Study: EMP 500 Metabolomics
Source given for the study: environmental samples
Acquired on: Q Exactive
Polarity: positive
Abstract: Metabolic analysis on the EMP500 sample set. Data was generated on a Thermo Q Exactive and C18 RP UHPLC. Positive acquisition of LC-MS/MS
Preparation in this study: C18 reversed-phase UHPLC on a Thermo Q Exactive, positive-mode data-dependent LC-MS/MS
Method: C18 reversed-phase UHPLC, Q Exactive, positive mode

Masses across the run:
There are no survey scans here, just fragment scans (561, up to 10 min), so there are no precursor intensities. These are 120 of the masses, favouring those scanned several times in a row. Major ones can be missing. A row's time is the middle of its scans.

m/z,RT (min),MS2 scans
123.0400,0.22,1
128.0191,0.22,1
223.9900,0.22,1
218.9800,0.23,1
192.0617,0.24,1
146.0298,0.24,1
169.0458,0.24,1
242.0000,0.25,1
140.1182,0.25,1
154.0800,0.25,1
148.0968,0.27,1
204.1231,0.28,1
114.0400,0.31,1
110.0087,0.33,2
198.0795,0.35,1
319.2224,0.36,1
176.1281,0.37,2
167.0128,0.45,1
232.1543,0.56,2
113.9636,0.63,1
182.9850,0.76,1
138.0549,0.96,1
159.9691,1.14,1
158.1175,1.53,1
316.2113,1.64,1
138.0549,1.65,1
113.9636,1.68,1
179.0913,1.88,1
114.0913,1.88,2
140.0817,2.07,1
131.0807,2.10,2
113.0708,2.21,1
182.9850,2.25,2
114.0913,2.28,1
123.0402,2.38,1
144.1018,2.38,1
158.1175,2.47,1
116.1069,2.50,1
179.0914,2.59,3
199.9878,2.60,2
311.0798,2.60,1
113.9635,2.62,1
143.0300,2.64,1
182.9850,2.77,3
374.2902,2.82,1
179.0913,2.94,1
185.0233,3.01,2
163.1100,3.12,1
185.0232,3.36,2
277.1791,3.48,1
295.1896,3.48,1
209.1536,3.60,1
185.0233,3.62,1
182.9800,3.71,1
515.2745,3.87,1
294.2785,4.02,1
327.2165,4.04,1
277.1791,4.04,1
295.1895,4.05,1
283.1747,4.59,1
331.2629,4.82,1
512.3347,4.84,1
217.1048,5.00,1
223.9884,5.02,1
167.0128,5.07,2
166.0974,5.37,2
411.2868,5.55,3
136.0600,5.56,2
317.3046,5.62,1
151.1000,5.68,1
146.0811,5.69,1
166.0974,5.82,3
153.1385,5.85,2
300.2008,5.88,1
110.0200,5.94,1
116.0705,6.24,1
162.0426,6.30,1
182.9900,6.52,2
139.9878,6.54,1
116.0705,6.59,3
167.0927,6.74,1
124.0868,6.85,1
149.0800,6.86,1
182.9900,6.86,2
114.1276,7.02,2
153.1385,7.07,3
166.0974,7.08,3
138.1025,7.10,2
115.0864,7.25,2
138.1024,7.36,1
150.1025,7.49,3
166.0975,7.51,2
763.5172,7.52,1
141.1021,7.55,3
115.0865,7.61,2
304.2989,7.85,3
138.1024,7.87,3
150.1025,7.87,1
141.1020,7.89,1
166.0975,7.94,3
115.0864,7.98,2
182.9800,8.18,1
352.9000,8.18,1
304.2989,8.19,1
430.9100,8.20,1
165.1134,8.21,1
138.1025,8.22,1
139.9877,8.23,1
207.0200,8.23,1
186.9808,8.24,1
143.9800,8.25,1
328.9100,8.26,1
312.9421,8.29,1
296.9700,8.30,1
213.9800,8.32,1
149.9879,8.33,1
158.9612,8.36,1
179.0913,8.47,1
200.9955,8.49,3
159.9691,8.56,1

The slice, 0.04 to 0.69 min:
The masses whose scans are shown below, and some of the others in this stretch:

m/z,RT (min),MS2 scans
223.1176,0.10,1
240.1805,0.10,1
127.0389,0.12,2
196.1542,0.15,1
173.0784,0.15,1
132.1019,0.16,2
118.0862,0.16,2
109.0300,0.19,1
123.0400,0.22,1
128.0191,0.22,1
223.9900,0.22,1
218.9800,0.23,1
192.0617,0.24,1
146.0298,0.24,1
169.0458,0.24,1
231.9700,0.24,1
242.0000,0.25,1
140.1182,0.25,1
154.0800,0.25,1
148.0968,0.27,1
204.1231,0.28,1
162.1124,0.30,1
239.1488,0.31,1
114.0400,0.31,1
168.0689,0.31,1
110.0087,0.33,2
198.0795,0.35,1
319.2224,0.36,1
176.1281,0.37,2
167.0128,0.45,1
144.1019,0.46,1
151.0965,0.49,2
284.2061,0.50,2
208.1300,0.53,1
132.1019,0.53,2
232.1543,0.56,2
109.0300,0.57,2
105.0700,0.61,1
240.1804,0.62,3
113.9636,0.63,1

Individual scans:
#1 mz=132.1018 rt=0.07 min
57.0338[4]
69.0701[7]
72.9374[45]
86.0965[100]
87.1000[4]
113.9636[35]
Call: Likely formula C6H13NO2 ([M+H]+, ion C6H14NO2+). Likely class: Carboxylic acids and derivatives. A better scan would help confirm this.
Peaks: 69.0701: C5H9+ (loss of CH5NO2) | 86.0965: C5H12N+ (loss of CH2O2)
Possible structures for C6H13NO2 [M+H]+ (probability): Leucine, CC(C)CC(N)C(=O)O: 0.26 | Isoleucine, CCC(C)C(N)C(=O)O: 0.11 | Norleucine, CCCCC(N)C(=O)O: 0.05 | other: 0.58

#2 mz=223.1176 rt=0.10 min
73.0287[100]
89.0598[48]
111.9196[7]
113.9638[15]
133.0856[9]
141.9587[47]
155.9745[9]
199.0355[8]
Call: Tentatively 2-[2-[2-(2-hydroxyethoxy)ethoxy]ethoxy]ethyl formate, O=COCCOCCOCCOCCO or a related isomer (C9H18O6, [M+H]+). Likely class: Carboxylic acids and derivatives.
Peaks: 73.0287: C3H5O2+ | 89.0598: C4H9O2+ | 133.0856: C6H13O3+ (loss of C3H6O3)
Possible structures for C9H18O6 [M+H]+ (probability): 2-[2-[2-(2-hydroxyethoxy)ethoxy]ethoxy]ethyl formate, O=COCCOCCOCCOCCO: 0.41 | other: 0.59

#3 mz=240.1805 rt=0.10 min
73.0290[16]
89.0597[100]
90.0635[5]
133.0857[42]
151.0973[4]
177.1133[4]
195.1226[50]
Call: [M+NH4]+ of C10H22O5; best candidate, uncertain: 3,6,9,12-Tetraoxatetradecan-1-ol, CCOCCOCCOCCOCCO. Likely class: Organooxygen compounds.
Peaks: 73.0290: C3H5O2+ | 89.0597: C4H9O2+ | 195.1226: C8H19O5+ (loss of C2H7N)
Possible structures for C10H22O5 [M+NH4]+ (probability): 3,6,9,12-Tetraoxatetradecan-1-ol, CCOCCOCCOCCOCCO: 0.54 | other: 0.46

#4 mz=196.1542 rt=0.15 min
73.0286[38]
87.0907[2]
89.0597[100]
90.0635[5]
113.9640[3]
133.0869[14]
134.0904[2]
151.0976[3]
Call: [M+NH4]+ of C8H18O4; best candidate, uncertain: 2-[2-(2-Ethoxyethoxy)ethoxy]ethanol, CCOCCOCCOCCO. Likely class: Organooxygen compounds.
Peaks: 73.0286: C3H5O2+ | 89.0597: C4H9O2+ | 133.0869: C6H13O3+
Possible structures for C8H18O4 [M+NH4]+ (probability): 2-[2-(2-Ethoxyethoxy)ethoxy]ethanol, CCOCCOCCOCCO: 0.67 | other: 0.33

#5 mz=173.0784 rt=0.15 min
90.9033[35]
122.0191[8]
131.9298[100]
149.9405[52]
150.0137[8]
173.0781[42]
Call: Ion formula probably C6H14NaO4+. A better scan would help confirm this. Much of the strong signal is not assigned to this ion.

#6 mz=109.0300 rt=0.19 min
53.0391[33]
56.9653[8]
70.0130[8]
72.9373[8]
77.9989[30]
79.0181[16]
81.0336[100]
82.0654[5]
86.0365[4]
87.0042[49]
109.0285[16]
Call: Likely formula C6H4O2 ([M+H]+, ion C6H5O2+).
Peaks: 53.0391: C4H5+ (loss of C2O2) | 79.0181: C5H3O+ (loss of CH2O) | 81.0336: C5H5O+ (loss of CO) | 109.0285: precursor
Possible structures for C6H4O2 [M+H]+ (probability): 1,4-benzoquinone, O=C1C=CC(=O)C=C1: 0.15 | 1,2-Benzoquinone, O=C1C=CC=CC1=O: 0.13 | other: 0.72

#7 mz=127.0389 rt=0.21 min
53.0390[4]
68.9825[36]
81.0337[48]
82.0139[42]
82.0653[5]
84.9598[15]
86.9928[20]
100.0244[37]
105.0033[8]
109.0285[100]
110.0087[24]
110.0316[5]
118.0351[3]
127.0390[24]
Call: Likely magnesium adduct ion: MgC8H7+.

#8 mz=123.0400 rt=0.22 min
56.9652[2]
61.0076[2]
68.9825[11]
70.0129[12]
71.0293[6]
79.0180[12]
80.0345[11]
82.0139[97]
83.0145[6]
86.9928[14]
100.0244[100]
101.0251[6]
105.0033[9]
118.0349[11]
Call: Likely magnesium adduct ion: MgC4H7N2O+. A better scan would help confirm this.

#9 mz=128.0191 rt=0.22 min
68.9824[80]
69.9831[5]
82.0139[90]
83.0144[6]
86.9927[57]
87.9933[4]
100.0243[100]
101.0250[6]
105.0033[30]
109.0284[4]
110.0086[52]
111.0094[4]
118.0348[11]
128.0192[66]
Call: Likely magnesium adduct ion: MgC3H6NO3+.

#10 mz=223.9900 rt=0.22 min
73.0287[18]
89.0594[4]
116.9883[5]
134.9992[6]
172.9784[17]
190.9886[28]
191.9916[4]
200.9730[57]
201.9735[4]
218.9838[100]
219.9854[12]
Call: Reads as metal adduct ion.

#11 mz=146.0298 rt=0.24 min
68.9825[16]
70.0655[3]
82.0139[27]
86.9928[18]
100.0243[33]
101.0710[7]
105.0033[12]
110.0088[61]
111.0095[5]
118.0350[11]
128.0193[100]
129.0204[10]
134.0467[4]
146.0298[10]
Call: Likely magnesium adduct ion: MgC3H8NO4+.

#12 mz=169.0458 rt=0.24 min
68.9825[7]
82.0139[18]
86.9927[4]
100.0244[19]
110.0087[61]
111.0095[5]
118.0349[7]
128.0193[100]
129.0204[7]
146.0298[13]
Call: Likely magnesium adduct ion: MgC5H9N2O3+.

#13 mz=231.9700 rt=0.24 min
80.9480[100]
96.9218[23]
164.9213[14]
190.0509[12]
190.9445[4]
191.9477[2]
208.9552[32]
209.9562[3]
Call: Reads as inorganic or metal-containing ion.

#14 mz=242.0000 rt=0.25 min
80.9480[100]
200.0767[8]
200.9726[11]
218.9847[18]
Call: Reads as inorganic or metal-containing ion.

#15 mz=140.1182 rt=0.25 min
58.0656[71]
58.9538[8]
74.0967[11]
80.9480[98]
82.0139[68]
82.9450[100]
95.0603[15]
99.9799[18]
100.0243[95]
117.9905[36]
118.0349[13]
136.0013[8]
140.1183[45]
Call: Precursor loses C2H7N to 95.0603. By mass alone: 95.0603 C5H7N2+, 58.0656 C3H8N+.

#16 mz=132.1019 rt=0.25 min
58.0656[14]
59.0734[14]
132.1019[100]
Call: Ion formula C6H14NO2+; adduct and structure open.
Peaks: 58.0656: C3H8N+ (loss of C3H6O2) | 132.1019: precursor

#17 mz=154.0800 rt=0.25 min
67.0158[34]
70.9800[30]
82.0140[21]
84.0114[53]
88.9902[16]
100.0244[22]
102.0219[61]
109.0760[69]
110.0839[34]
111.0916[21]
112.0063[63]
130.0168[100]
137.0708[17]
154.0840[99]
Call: Unassigned.

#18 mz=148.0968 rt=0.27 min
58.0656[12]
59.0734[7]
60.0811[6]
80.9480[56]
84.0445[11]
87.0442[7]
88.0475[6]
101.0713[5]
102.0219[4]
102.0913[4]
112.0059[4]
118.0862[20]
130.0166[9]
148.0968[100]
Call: Ion formula C6H14NO3+; adduct and structure open.

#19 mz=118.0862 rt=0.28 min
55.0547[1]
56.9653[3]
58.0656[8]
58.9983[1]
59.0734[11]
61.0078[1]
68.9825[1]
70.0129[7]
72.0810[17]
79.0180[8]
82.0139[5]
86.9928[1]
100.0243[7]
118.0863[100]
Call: Ion formula C5H12NO2+; adduct and structure open. Likely class: Carboxylic acids and derivatives. Possibly formed in the source.
Peaks: 55.0547: C4H7+ (loss of CH5NO2) | 58.0656: C3H8N+ (loss of C2H4O2) | 72.0810: C4H10N+ (loss of CH2O2) | 118.0863: precursor

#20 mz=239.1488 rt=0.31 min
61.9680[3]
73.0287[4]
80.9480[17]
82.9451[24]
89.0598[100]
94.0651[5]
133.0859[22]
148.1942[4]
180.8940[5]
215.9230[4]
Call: Tentatively pentaethylene glycol, OCCOCCOCCOCCOCCO or a related isomer (C10H22O6, [M+H]+). A better scan would help confirm this.
Peaks: 89.0598: C4H9O2+ | 133.0859: C6H13O3+
Possible structures for C10H22O6 [M+H]+ (probability): pentaethylene glycol, OCCOCCOCCOCCOCCO: 0.46 | other: 0.54

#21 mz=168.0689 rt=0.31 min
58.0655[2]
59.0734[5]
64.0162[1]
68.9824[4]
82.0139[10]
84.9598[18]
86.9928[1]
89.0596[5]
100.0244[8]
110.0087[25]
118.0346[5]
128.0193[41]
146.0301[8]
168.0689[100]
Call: Ion formula probably C5H14NO3S+. This ion alone may not settle the call.

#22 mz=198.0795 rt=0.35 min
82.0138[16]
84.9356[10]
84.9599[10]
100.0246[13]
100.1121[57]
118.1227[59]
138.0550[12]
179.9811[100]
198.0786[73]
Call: Ion formula probably C6H16NO4S+. A better scan would help confirm this.

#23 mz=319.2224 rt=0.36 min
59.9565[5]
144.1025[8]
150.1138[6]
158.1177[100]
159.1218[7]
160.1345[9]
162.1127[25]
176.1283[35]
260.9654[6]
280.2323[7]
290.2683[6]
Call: Likely formula C15H30N2O5 ([M+H]+, ion C15H31N2O5+). Likely class: Organooxygen compounds. A better scan would help confirm this.
Peaks: 144.1025: C7H14NO2+ | 158.1177: C8H16NO2+ | 162.1127: C7H16NO3+ | 176.1283: C8H18NO3+
Possible structures for C15H30N2O5 [M+H]+ (probability): CC1(C)CC(NC(C=O)C(O)C(O)C(O)CO)CC(C)(C)N1 (in silico): 0.14 | other: 0.86

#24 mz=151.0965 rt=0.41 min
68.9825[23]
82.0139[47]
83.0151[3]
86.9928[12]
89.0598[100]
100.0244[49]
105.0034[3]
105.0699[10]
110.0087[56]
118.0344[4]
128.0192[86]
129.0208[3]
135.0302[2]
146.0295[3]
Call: [M+H]+ of C6H14O4, probably Triethylene glycol, OCCOCCOCCO. Much of the strong signal is not assigned to this ion.

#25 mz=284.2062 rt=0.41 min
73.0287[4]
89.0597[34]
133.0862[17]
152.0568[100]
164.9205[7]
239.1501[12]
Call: Ion formula probably C12H30NO6+.

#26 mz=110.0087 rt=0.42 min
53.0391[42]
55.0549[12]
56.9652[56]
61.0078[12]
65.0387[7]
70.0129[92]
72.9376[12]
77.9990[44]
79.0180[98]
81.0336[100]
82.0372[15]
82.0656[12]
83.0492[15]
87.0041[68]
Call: Likely magnesium adduct ion: MgC3H4NO2+. A better scan would help confirm this.

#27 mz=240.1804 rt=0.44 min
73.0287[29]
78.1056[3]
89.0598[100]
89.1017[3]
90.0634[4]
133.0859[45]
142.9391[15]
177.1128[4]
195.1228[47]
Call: [M+NH4]+ of C10H22O5; best candidate, uncertain: 3,6,9,12-Tetraoxatetradecan-1-ol, CCOCCOCCOCCOCCO. Likely class: Organooxygen compounds.
Peaks: 73.0287: C3H5O2+ | 89.0598: C4H9O2+ | 177.1128: C8H17O4+ | 195.1228: C8H19O5+ (loss of C2H7N)
Possible structures for C10H22O5 [M+NH4]+ (probability): 3,6,9,12-Tetraoxatetradecan-1-ol, CCOCCOCCOCCOCCO: 0.54 | other: 0.46

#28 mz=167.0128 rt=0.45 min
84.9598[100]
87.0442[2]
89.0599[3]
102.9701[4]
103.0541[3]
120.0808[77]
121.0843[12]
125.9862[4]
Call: Likely calcium adduct ion: CaC5H7N2O2+.

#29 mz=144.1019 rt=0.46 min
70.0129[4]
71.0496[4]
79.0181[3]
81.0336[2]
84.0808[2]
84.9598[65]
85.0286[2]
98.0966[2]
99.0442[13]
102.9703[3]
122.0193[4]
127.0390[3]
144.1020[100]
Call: Ion formula probably C7H14NO2+.

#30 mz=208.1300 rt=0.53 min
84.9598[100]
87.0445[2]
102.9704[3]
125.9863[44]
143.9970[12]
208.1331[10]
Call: Ion formula probably C10H19NNaO2+. This ion alone may not settle the call. Much of the strong signal is not assigned to this ion.

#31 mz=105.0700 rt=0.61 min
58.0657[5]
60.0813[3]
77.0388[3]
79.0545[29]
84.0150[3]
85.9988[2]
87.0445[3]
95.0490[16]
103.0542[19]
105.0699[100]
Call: Ion formula C8H9+; adduct and structure open.

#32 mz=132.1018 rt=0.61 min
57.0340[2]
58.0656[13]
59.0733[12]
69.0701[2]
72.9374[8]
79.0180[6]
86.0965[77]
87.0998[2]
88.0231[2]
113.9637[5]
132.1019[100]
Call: Likely formula C6H13NO2 ([M+H]+, ion C6H14NO2+).
Peaks: 58.0656: C3H8N+ (loss of C3H6O2) | 86.0965: C5H12N+ (loss of CH2O2) | 132.1019: precursor
Possible structures for C6H13NO2 [M+H]+ (probability): Alanine betaine, CC(C(=O)[O-])[N+](C)(C)C: 0.24 | Leucine, CC(C)CC(N)C(=O)O: 0.06 | Isoleucine, CCC(C)C(N)C(=O)O: 0.06 | other: 0.64

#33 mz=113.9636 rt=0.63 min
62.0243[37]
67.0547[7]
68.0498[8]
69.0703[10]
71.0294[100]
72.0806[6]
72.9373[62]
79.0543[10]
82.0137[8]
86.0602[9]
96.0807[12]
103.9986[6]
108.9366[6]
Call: Likely iron adduct ion: FeC2H4NO+. A better scan would help confirm this.

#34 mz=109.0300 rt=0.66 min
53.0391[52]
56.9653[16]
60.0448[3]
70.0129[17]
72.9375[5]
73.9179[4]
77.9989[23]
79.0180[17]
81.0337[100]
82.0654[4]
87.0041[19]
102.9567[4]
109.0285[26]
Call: Likely formula C6H4O2 ([M+H]+, ion C6H5O2+).
Peaks: 53.0391: C4H5+ (loss of C2O2) | 79.0180: C5H3O+ (loss of CH2O) | 81.0337: C5H5O+ (loss of CO) | 109.0285: precursor
Possible structures for C6H4O2 [M+H]+ (probability): 1,4-benzoquinone, O=C1C=CC(=O)C=C1: 0.15 | 1,2-Benzoquinone, O=C1C=CC=CC1=O: 0.13 | other: 0.72

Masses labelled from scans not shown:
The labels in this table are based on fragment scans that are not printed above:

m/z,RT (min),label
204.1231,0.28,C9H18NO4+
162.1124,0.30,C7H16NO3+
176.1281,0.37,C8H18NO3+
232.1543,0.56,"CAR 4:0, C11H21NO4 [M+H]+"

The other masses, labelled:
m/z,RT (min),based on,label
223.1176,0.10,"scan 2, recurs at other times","tentatively 2-[2-[2-(2-hydroxyethoxy)ethoxy]ethoxy]ethyl formate or an isomer, C9H18O6 [M+H]+, usually a lab contaminant (perhaps background, or a peak's tail)"
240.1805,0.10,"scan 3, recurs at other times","tentatively 3,6,9,12-Tetraoxatetradecan-1-ol, C10H22O5 [M+NH4]+, usually a lab contaminant (perhaps background, or a peak's tail)"
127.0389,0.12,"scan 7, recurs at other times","probably a magnesium adduct ion (perhaps background, or a peak's tail)"
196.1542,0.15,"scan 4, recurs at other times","tentatively 2-[2-(2-Ethoxyethoxy)ethoxy]ethanol, C8H18O4 [M+NH4]+, usually a lab contaminant (perhaps background, or a peak's tail)"
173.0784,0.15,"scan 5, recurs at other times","tentatively C6H14NaO4+ (the spectrum may be mixed) (perhaps background, or a peak's tail)"
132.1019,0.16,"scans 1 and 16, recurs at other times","probably C6H13NO2 [M+H]+ (perhaps background, or a peak's tail)"
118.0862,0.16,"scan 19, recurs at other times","C5H12NO2+ (perhaps background, or a peak's tail)"
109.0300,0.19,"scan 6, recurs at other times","probably C6H4O2 [M+H]+ (perhaps background, or a peak's tail)"
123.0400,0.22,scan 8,probably a magnesium adduct ion
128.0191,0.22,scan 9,probably a magnesium adduct ion
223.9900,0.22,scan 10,probably a metal adduct ion
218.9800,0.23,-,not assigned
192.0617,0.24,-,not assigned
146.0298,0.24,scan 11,probably a magnesium adduct ion
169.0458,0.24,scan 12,probably a magnesium adduct ion
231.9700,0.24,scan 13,probably an inorganic or metal-containing ion
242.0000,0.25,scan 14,probably an inorganic or metal-containing ion
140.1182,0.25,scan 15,not assigned
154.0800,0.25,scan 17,not assigned
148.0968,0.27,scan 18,probably C6H14NO3+
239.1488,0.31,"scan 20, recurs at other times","tentatively pentaethylene glycol or an isomer, C10H22O6 [M+H]+, usually a lab contaminant (perhaps background, or a peak's tail)"
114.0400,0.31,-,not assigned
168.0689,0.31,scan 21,tentatively C5H14NO3S+
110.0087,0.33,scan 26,probably a magnesium adduct ion
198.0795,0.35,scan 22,tentatively C6H16NO4S+
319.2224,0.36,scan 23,probably C15H30N2O5 [M+H]+
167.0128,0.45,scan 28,probably a calcium adduct ion
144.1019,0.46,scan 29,tentatively C7H14NO2+
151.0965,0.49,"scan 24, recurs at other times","likely Triethylene glycol, C6H14O4 [M+H]+ (the spectrum may be mixed), usually a lab contaminant (perhaps background, or a peak's tail)"
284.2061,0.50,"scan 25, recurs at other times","tentatively C12H30NO6+ (perhaps background, or a peak's tail)"
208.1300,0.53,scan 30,tentatively C10H19NNaO2+ (the spectrum may be mixed)
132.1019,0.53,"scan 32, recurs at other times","probably C6H13NO2 [M+H]+ (perhaps background, or a peak's tail)"
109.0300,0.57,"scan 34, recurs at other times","probably C6H4O2 [M+H]+ (perhaps background, or a peak's tail)"
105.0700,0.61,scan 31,probably C8H9+
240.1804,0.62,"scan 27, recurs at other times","tentatively 3,6,9,12-Tetraoxatetradecan-1-ol, C10H22O5 [M+NH4]+, usually a lab contaminant (perhaps background, or a peak's tail)"
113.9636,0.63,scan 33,probably an iron adduct ion